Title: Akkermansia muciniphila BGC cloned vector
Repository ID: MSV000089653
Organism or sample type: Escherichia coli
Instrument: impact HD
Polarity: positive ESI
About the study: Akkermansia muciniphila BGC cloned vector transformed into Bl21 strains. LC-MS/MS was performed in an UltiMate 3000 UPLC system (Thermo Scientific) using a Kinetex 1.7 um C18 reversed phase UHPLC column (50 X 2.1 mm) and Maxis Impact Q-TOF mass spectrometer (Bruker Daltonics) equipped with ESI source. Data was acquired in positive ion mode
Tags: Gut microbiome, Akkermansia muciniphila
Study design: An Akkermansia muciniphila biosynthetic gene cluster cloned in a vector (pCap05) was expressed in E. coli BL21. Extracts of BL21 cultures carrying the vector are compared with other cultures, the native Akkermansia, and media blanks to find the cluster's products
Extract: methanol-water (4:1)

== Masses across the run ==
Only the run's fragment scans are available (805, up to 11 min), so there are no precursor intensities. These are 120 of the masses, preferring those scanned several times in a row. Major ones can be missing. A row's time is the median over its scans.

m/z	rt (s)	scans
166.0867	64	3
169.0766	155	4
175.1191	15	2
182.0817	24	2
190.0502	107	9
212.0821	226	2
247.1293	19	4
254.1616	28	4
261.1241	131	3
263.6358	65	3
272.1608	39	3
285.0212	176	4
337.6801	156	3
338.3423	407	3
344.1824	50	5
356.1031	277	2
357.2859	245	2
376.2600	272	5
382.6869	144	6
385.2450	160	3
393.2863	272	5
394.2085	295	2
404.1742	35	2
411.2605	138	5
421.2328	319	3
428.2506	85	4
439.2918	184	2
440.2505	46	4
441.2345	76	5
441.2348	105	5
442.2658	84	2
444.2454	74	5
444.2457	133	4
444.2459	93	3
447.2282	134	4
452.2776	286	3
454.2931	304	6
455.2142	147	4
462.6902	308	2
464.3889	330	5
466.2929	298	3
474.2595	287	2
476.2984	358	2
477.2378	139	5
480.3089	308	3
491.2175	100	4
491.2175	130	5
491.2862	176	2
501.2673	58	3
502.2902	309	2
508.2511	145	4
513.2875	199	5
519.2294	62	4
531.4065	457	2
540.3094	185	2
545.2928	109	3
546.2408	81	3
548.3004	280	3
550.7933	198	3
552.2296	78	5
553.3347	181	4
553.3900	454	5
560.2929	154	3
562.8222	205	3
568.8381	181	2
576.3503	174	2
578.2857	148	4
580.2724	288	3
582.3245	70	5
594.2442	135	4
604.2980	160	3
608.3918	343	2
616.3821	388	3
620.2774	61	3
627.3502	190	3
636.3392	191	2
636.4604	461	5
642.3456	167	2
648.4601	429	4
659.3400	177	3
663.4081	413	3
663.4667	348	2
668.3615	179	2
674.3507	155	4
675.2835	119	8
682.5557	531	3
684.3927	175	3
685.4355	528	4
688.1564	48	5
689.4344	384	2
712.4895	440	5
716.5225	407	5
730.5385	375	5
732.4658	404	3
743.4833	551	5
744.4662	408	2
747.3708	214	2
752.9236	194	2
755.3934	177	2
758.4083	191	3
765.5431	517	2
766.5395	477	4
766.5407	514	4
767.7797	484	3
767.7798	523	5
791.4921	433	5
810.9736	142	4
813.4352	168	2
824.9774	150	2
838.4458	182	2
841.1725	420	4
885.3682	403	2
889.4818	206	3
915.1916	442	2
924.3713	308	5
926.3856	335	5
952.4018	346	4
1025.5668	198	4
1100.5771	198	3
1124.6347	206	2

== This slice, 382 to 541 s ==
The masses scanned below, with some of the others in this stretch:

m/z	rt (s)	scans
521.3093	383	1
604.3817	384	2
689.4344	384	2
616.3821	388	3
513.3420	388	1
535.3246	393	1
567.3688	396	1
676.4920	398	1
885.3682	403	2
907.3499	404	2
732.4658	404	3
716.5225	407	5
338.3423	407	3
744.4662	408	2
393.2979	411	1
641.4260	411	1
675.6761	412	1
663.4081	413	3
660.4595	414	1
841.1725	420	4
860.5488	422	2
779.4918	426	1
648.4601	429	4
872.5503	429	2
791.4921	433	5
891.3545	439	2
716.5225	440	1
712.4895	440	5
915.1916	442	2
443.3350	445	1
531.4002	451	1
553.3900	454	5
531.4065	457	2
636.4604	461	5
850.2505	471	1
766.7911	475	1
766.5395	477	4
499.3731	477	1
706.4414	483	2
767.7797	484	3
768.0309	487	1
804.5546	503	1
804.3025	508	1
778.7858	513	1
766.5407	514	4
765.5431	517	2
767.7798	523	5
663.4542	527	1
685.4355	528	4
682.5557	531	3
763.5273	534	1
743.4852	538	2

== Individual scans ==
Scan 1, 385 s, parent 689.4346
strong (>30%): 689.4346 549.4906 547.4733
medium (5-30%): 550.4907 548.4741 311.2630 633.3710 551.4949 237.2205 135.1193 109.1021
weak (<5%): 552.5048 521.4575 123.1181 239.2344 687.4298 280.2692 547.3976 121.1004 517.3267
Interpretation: Tentative composition C34H57N8O7+. This spectrum alone may not be enough to confirm it. Some main peaks are unassigned, so the spectrum may be mixed.

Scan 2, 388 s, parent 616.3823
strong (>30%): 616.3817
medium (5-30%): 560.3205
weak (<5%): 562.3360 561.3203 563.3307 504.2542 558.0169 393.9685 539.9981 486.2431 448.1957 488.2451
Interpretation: Precursor loses C4H8 to 560.3205. Ranked ion formulas (unconfirmed): C30H54N3O10+ 0.09.

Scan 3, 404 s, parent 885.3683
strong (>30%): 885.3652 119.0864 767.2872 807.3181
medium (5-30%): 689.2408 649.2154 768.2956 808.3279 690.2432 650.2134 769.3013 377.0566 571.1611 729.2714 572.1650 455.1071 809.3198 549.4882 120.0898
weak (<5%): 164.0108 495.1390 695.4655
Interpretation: [M+H]+ of C53H58O8P2; best candidate, uncertain: CC(C)(c1ccccc1)c1ccc(OP2(=O)OCC3(CO2)COP(=O)(Oc2ccc(C(C)(C)c4ccccc4)cc2C(C)(C)c2ccccc2)OC3)c(C(C)(C)c2ccccc2)c1. (p = 0.54).
Ranked candidates for C53H58O8P2 [M+H]+: CC(C)(c1ccccc1)c1ccc(OP2(=O)OCC3(CO2)COP(=O)(Oc2ccc(C(C)(C)c4ccccc4)cc2C(C)(C)c2ccccc2)OC3)c(C(C)(C)c2ccccc2)c1: 54% | other: 46%
Peaks: 885.3652 C53H59O8P2+ precursor | 808.3279 C47H54O8P2+• | 768.2956 C51H46O3P2+• | 767.2872 C51H45O3P2+ | 650.2134 C42H36O3P2+• | 572.1650 C39H24O5+• | 571.1611 C36H29O3P2+ | 119.0864 C9H11+

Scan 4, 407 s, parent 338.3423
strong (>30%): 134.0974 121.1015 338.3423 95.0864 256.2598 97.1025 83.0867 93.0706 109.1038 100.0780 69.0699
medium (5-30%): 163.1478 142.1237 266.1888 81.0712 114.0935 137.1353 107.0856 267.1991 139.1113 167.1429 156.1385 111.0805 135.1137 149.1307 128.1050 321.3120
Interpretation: Ion C22H44NO+, likely [M+H]+ of C22H43NO; structure open.

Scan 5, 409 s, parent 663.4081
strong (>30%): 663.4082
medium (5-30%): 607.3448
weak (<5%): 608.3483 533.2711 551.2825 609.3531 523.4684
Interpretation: Tentative composition C35H60NaO10+. This scan alone may not settle the call. (p = 0.70).
Peaks: 663.4082 C35H60NaO10+ precursor | 607.3448 C31H52NaO10+ | 551.2825 C27H44NaO10+ | 533.2711 C27H42NaO9+

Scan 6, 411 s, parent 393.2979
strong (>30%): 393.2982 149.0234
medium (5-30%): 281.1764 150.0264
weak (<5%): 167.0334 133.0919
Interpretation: Tentative composition C22H42NaO4+. This spectrum alone may not be enough to confirm it.

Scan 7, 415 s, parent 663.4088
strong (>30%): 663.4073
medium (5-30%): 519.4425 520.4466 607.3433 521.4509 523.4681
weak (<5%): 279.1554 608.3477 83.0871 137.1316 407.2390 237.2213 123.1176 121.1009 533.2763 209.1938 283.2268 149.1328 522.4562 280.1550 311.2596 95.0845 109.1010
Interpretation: Tentative composition C35H60NaO10+. This scan alone may not settle the call.

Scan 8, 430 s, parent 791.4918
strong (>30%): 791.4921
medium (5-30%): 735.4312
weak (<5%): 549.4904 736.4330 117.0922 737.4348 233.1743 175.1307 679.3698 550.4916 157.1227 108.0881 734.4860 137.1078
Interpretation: Precursor loses C4H8 to 735.4312. Fragments with one fitting formula: 157.1227 C9H17O2+, 137.1078 C8H13N2+.

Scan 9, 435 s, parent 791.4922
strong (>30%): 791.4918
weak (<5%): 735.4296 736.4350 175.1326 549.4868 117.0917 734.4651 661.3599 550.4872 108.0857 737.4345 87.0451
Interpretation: Precursor loses C4H8 to 735.4296. Fragments with one fitting formula: 117.0917 C6H13O2+.

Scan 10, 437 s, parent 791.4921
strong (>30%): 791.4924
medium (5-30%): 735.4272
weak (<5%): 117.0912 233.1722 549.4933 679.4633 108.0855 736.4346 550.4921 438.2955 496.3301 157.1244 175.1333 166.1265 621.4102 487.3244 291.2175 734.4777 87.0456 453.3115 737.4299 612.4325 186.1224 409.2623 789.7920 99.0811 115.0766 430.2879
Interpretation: Precursor loses C4H8 to 735.4272. Fragments with one fitting formula: 99.0811 C6H11O+.

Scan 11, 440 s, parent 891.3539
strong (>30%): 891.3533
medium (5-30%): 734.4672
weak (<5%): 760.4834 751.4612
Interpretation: Tentative composition C53H58NaO7P2+. This ion alone may not settle the call.

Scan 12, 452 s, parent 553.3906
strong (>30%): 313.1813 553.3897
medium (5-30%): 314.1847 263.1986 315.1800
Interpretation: Ion C30H58NaO5S+, likely [M+Na]+ of C30H58O5S; structure open. (p = 0.71).
Ranked candidates for C30H58O5S [M+Na]+: Didodecyl 3,3'-sulphinylbispropionate, CCCCCCCCCCCCOC(=O)CC[S+]([O-])CCC(=O)OCCCCCCCCCCCC: 37% | other: 63%
Peaks: 553.3897 C30H58NaO5S+ precursor | 313.1813 C15H30NaO3S+ | 263.1986 C15H28NaO2+

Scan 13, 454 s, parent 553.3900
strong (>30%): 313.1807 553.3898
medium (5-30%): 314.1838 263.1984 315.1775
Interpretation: Ion C30H58NaO5S+, likely [M+Na]+ of C30H58O5S; structure open. (p = 0.71).
Ranked candidates for C30H58O5S [M+Na]+: Didodecyl 3,3'-sulphinylbispropionate, CCCCCCCCCCCCOC(=O)CC[S+]([O-])CCC(=O)OCCCCCCCCCCCC: 37% | other: 63%
Peaks: 553.3898 C30H58NaO5S+ precursor | 313.1807 C15H30NaO3S+ | 263.1984 C15H28NaO2+

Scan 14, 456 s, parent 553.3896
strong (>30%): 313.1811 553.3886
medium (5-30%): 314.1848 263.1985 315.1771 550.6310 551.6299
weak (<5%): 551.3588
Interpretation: Ion C30H58NaO5S+, likely [M+Na]+ of C30H58O5S; structure open. (p = 0.70).
Ranked candidates for C30H58O5S [M+Na]+: Didodecyl 3,3'-sulphinylbispropionate, CCCCCCCCCCCCOC(=O)CC[S+]([O-])CCC(=O)OCCCCCCCCCCCC: 37% | other: 63%
Peaks: 553.3886 C30H58NaO5S+ precursor | 313.1811 C15H30NaO3S+ | 263.1985 C15H28NaO2+

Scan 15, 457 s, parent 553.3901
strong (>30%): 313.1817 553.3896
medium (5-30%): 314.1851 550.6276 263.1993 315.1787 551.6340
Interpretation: Ion C30H58NaO5S+, likely [M+Na]+ of C30H58O5S; structure open. (p = 0.70).
Ranked candidates for C30H58O5S [M+Na]+: Didodecyl 3,3'-sulphinylbispropionate, CCCCCCCCCCCCOC(=O)CC[S+]([O-])CCC(=O)OCCCCCCCCCCCC: 37% | other: 63%
Peaks: 553.3896 C30H58NaO5S+ precursor | 313.1817 C15H30NaO3S+ | 263.1993 C15H28NaO2+

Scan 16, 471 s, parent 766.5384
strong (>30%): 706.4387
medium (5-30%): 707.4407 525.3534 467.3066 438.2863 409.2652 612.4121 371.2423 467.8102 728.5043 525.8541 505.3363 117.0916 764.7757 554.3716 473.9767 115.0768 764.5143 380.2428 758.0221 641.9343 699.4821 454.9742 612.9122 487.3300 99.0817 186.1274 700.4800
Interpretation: Tentative composition C43H77NO8P+. Some main peaks are unassigned, so the spectrum may be mixed.

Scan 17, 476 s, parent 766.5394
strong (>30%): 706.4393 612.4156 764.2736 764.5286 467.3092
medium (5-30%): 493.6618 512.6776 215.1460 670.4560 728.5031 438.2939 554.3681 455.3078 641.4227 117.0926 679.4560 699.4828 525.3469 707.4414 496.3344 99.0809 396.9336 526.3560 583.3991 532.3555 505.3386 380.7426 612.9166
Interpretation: Tentative composition C43H77NO8P+.

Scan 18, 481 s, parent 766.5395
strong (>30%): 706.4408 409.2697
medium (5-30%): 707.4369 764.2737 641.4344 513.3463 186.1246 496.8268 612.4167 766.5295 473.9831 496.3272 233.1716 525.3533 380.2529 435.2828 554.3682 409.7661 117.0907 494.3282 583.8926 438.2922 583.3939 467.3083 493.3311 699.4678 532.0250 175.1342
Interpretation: Tentative composition C43H77NO8P+.

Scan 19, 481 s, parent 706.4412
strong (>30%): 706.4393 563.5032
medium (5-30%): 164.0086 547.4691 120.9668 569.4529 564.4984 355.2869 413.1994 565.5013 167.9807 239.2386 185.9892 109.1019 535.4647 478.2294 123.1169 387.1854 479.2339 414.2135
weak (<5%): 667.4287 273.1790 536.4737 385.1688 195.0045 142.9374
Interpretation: Fragments with one fitting formula: 123.1169 C9H15+, 109.1019 C8H13+.

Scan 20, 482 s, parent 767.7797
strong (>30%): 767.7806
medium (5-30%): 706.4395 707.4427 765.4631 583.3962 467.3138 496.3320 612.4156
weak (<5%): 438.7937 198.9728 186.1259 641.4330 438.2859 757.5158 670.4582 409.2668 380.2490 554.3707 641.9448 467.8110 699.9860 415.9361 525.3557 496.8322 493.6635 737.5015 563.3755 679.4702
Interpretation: Unassigned.

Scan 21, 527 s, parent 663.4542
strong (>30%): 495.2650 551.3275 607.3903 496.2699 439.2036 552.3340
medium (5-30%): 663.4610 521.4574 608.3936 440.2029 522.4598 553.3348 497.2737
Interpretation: [M+H]+, C42H63O4P, CC(C)(C)c1ccc(OP(=O)(Oc2ccc(C(C)(C)C)cc2C(C)(C)C)Oc2ccc(C(C)(C)C)cc2C(C)(C)C)c(C(C)(C)C)c1, Tris(2,4-di-tert-butylphenyl)phosphate [level 2]. Belongs to Organic acids and derivatives > Organic phosphoric acids and derivatives.
Peaks: 663.4610 C42H64O4P+ precursor | 607.3903 C38H56O4P+ | 551.3275 C34H48O4P+ | 495.2650 C30H40O4P+ | 439.2036 C26H32O4P+

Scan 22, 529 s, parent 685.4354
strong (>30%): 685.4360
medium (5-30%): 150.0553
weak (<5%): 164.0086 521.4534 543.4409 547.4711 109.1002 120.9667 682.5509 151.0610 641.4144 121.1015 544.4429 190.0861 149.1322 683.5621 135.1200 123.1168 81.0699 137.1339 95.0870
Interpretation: Appears at about the same time as scan 21, and together they fit one molecule, C42H63O4P, as [M+H]+ there and [M+Na]+ here. From this scan alone: Fragments with one fitting formula: 149.1322 C11H17+, 123.1168 C9H15+, 121.1015 C9H13+.

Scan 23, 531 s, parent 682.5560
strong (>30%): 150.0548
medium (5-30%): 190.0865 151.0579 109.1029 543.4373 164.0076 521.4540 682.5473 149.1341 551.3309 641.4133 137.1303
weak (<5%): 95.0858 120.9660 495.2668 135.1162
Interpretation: [M+H]+ of C47H71NO2; best candidate, uncertain: CC(C)=CCCC(C)=CCCC(C)=CCCC(C)=CCCC(C)=CCCC(C)=CCCC(C)=CCCC(C)=CCc1cc(C(=O)O)ccc1N. (p = 0.65). Class: Prenol lipids.
Ranked candidates for C47H71NO2 [M+H]+: CC(C)=CCCC(C)=CCCC(C)=CCCC(C)=CCCC(C)=CCCC(C)=CCCC(C)=CCCC(C)=CCc1cc(C(=O)O)ccc1N: 65% | other: 35%
Peaks: 190.0865 C11H12NO2+ | 150.0548 C8H8NO2+ | 135.1162 C10H15+ | 95.0858 C7H11+

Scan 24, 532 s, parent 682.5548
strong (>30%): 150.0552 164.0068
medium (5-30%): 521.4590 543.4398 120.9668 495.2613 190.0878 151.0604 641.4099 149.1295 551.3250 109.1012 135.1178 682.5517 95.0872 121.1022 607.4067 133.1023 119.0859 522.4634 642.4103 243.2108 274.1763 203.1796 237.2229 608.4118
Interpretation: [M+H]+ of C47H71NO2; best candidate, uncertain: CC(C)=CCCC(C)=CCCC(C)=CCCC(C)=CCCC(C)=CCCC(C)=CCCC(C)=CCCC(C)=CCc1cc(C(=O)O)ccc1N.

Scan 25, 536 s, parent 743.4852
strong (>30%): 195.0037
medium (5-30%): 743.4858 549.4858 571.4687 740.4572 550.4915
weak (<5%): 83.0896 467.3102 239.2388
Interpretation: Ion C38H73NaO10P+, likely [M+Na]+ of C38H73O10P; structure open. (p = 0.95). Class: Glycerophospholipids.
Peaks: 743.4858 C38H73NaO10P+ precursor | 571.4687 C35H64NaO4+ | 549.4858 C33H66NaO4+ | 195.0037 C3H9NaO6P+

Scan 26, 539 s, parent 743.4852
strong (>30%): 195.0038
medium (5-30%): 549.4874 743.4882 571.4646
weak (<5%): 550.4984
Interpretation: Ion C38H73NaO10P+, likely [M+Na]+ of C38H73O10P; structure open. (p = 0.95). Class: Glycerophospholipids.
Peaks: 743.4882 C38H73NaO10P+ precursor | 195.0038 C3H9NaO6P+

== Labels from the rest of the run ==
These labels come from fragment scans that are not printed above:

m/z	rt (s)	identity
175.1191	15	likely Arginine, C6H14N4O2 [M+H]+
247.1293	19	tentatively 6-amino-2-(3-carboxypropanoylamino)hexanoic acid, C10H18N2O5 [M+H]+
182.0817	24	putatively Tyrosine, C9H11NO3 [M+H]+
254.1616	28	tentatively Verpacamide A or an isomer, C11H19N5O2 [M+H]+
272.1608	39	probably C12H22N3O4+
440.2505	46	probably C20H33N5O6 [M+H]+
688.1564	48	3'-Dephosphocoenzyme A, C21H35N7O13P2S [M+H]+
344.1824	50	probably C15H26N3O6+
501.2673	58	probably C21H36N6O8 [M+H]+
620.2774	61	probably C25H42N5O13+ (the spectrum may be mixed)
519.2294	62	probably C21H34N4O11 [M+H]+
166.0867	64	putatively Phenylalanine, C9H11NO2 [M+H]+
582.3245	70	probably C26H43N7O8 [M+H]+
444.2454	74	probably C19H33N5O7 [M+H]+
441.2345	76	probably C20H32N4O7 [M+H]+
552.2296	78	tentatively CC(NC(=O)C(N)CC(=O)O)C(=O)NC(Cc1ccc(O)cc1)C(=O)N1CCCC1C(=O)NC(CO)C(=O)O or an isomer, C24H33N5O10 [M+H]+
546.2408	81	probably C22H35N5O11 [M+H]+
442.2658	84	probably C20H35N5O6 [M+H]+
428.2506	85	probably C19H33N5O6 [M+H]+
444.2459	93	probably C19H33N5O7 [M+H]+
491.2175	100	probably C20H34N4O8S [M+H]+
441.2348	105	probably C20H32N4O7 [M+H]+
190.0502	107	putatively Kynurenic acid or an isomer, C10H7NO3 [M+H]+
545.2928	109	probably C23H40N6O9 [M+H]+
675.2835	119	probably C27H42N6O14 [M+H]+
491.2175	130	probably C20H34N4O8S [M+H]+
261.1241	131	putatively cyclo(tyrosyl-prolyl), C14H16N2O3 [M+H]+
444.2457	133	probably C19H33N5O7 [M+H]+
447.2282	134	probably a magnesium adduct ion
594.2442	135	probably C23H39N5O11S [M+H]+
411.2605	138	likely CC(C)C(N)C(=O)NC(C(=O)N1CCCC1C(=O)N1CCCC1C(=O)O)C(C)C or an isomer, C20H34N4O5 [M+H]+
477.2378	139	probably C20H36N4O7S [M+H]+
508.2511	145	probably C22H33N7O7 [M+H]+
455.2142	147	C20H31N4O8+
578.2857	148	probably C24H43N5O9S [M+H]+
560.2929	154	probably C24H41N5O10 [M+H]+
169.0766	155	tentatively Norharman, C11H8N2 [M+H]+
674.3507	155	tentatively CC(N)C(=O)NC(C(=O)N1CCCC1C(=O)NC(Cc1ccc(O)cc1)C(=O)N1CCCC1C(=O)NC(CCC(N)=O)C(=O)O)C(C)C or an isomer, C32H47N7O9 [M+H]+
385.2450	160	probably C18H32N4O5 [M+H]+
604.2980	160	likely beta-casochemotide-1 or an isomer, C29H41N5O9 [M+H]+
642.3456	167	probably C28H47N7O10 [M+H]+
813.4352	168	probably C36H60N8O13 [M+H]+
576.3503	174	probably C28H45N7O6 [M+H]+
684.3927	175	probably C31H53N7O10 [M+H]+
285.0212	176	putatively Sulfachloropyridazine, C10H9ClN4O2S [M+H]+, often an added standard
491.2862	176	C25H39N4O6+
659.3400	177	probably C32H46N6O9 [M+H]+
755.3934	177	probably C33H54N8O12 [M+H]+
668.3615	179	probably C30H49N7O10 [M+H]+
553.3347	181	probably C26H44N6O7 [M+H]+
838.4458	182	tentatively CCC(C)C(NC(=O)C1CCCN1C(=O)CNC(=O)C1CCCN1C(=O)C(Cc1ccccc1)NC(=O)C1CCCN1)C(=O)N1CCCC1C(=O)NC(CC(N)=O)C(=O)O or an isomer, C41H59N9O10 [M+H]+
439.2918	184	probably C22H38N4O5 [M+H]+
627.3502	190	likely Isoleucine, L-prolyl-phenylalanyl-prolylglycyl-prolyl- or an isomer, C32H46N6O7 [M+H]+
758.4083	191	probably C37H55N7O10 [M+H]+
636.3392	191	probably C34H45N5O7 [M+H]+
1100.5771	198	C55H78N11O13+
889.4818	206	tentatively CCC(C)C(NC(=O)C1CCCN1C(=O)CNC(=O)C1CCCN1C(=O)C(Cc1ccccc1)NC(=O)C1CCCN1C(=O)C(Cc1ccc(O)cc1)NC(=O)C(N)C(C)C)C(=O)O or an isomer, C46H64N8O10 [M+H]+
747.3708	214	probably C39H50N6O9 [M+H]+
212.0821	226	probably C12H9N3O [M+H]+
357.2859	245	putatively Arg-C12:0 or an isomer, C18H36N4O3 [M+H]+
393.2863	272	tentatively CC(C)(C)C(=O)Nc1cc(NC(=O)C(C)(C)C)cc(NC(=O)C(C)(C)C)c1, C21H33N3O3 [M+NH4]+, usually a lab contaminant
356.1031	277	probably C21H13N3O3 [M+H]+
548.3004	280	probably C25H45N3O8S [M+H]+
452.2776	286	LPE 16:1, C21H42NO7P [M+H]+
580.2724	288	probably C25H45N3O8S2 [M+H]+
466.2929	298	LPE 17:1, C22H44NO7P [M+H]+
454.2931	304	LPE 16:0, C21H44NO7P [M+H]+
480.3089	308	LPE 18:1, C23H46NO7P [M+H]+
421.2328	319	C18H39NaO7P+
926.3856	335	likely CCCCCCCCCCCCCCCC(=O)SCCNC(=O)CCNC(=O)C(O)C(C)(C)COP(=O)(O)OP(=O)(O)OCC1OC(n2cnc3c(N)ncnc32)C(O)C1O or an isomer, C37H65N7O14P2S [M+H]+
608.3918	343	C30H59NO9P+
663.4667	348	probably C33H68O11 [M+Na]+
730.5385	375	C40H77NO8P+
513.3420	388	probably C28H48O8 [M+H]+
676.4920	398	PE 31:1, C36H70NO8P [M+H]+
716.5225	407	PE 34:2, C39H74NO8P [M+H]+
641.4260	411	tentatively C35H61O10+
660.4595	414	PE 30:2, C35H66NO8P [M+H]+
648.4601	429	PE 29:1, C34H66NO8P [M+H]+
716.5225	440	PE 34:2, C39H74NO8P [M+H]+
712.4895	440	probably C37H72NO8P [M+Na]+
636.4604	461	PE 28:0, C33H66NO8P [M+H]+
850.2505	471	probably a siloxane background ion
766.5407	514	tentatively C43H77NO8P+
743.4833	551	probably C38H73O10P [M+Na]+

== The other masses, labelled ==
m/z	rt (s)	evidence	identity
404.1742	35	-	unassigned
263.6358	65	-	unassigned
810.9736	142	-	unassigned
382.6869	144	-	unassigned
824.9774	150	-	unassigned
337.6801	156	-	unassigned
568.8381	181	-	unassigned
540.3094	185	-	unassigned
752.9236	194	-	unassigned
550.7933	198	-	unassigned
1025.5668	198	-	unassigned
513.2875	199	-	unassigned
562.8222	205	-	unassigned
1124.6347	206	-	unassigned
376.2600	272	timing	probably [M+H]+ of the molecule that gives 393.2863 (C21H33N3O3), usually a lab contaminant
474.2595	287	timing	probably [M+Na]+ of the molecule that gives 452.2776 (LPE 16:1)
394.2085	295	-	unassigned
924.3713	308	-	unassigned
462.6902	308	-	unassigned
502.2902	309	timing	probably [M+Na]+ of the molecule that gives 480.3089 (LPE 18:1)
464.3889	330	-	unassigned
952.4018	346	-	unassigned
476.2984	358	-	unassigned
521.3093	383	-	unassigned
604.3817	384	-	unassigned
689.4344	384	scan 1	tentatively C34H57N8O7+ (the spectrum may be mixed)
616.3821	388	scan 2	unassigned
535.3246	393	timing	probably [M+Na]+ of the molecule that gives 513.3420 (C28H48O8)
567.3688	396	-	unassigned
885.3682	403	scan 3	tentatively CC(C)(c1ccccc1)c1ccc(OP2(=O)OCC3(CO2)COP(=O)(Oc2ccc(C(C)(C)c4ccccc4)cc2C(C)(C)c2ccccc2)OC3)c(C(C)(C)c2ccccc2)c1, C53H58O8P2 [M+H]+, usually a lab contaminant
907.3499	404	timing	probably [M+Na]+ of the molecule that gives 885.3682 (C53H58O8P2), usually a lab contaminant
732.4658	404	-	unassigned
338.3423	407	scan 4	probably C22H43NO [M+H]+
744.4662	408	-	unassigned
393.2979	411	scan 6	tentatively C22H42NaO4+
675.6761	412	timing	probably [2M+H]+ of the molecule that gives 338.3423 (C22H43NO)
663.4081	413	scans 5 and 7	tentatively C35H60NaO10+
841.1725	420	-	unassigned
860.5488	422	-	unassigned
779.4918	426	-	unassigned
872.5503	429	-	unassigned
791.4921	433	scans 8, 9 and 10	unassigned
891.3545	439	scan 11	tentatively C53H58NaO7P2+
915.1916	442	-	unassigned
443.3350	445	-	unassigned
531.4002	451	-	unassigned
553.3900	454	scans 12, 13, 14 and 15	probably C30H58O5S [M+Na]+
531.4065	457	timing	probably [M+H]+ of the molecule that gives 553.3900 (C30H58O5S)
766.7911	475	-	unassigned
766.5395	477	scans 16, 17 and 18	tentatively C43H77NO8P+ (the spectrum may be mixed)
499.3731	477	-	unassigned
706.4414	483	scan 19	unassigned
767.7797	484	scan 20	unassigned
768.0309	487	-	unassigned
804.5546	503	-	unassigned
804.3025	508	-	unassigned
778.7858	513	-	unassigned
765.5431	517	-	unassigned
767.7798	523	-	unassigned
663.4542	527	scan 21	putatively Tris(2,4-di-tert-butylphenyl)phosphate, C42H63O4P [M+H]+, usually a lab contaminant
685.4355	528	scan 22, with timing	probably [M+Na]+ of the molecule that gives 663.4542 (putatively Tris(2,4-di-tert-butylphenyl)phosphate), usually a lab contaminant
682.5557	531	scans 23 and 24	tentatively CC(C)=CCCC(C)=CCCC(C)=CCCC(C)=CCCC(C)=CCCC(C)=CCCC(C)=CCCC(C)=CCc1cc(C(=O)O)ccc1N, C47H71NO2 [M+H]+
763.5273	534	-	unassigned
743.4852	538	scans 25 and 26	probably C38H73O10P [M+Na]+

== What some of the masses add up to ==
- At 272 s, 2 masses probably come from one molecule, tentatively CC(C)(C)C(=O)Nc1cc(NC(=O)C(C)(C)C)cc(NC(=O)C(C)(C)C)c1 (C21H33N3O3), usually a lab contaminant: 393.2863 [M+NH4]+ and 376.2600 [M+H]+.
- At 286 s, 2 masses probably come from one molecule, LPE 16:1 (C21H42NO7P): 452.2776 [M+H]+ and 474.2595 [M+Na]+.
- At 308 s, 2 masses probably come from one molecule, LPE 18:1 (C23H46NO7P): 480.3089 [M+H]+ and 502.2902 [M+Na]+.
- At 388 s, 2 masses probably come from one molecule, C28H48O8: 513.3420 [M+H]+ and 535.3246 [M+Na]+.
- At 403 s, 2 masses probably come from one molecule, tentatively CC(C)(c1ccccc1)c1ccc(OP2(=O)OCC3(CO2)COP(=O)(Oc2ccc(C(C)(C)c4ccccc4)cc2C(C)(C)c2ccccc2)OC3)c(C(C)(C)c2ccccc2)c1 (C53H58O8P2), usually a lab contaminant: 885.3682 [M+H]+ and 907.3499 [M+Na]+.
- At 407 s, 2 masses probably come from one molecule, C22H43NO: 338.3423 [M+H]+ and 675.6761 [2M+H]+.
- At 454 s, 2 masses probably come from one molecule, C30H58O5S: 553.3900 [M+Na]+ and 531.4065 [M+H]+.
- At 527 s, 2 masses probably come from one molecule, putatively Tris(2,4-di-tert-butylphenyl)phosphate (C42H63O4P), usually a lab contaminant: 663.4542 [M+H]+ and 685.4355 [M+Na]+.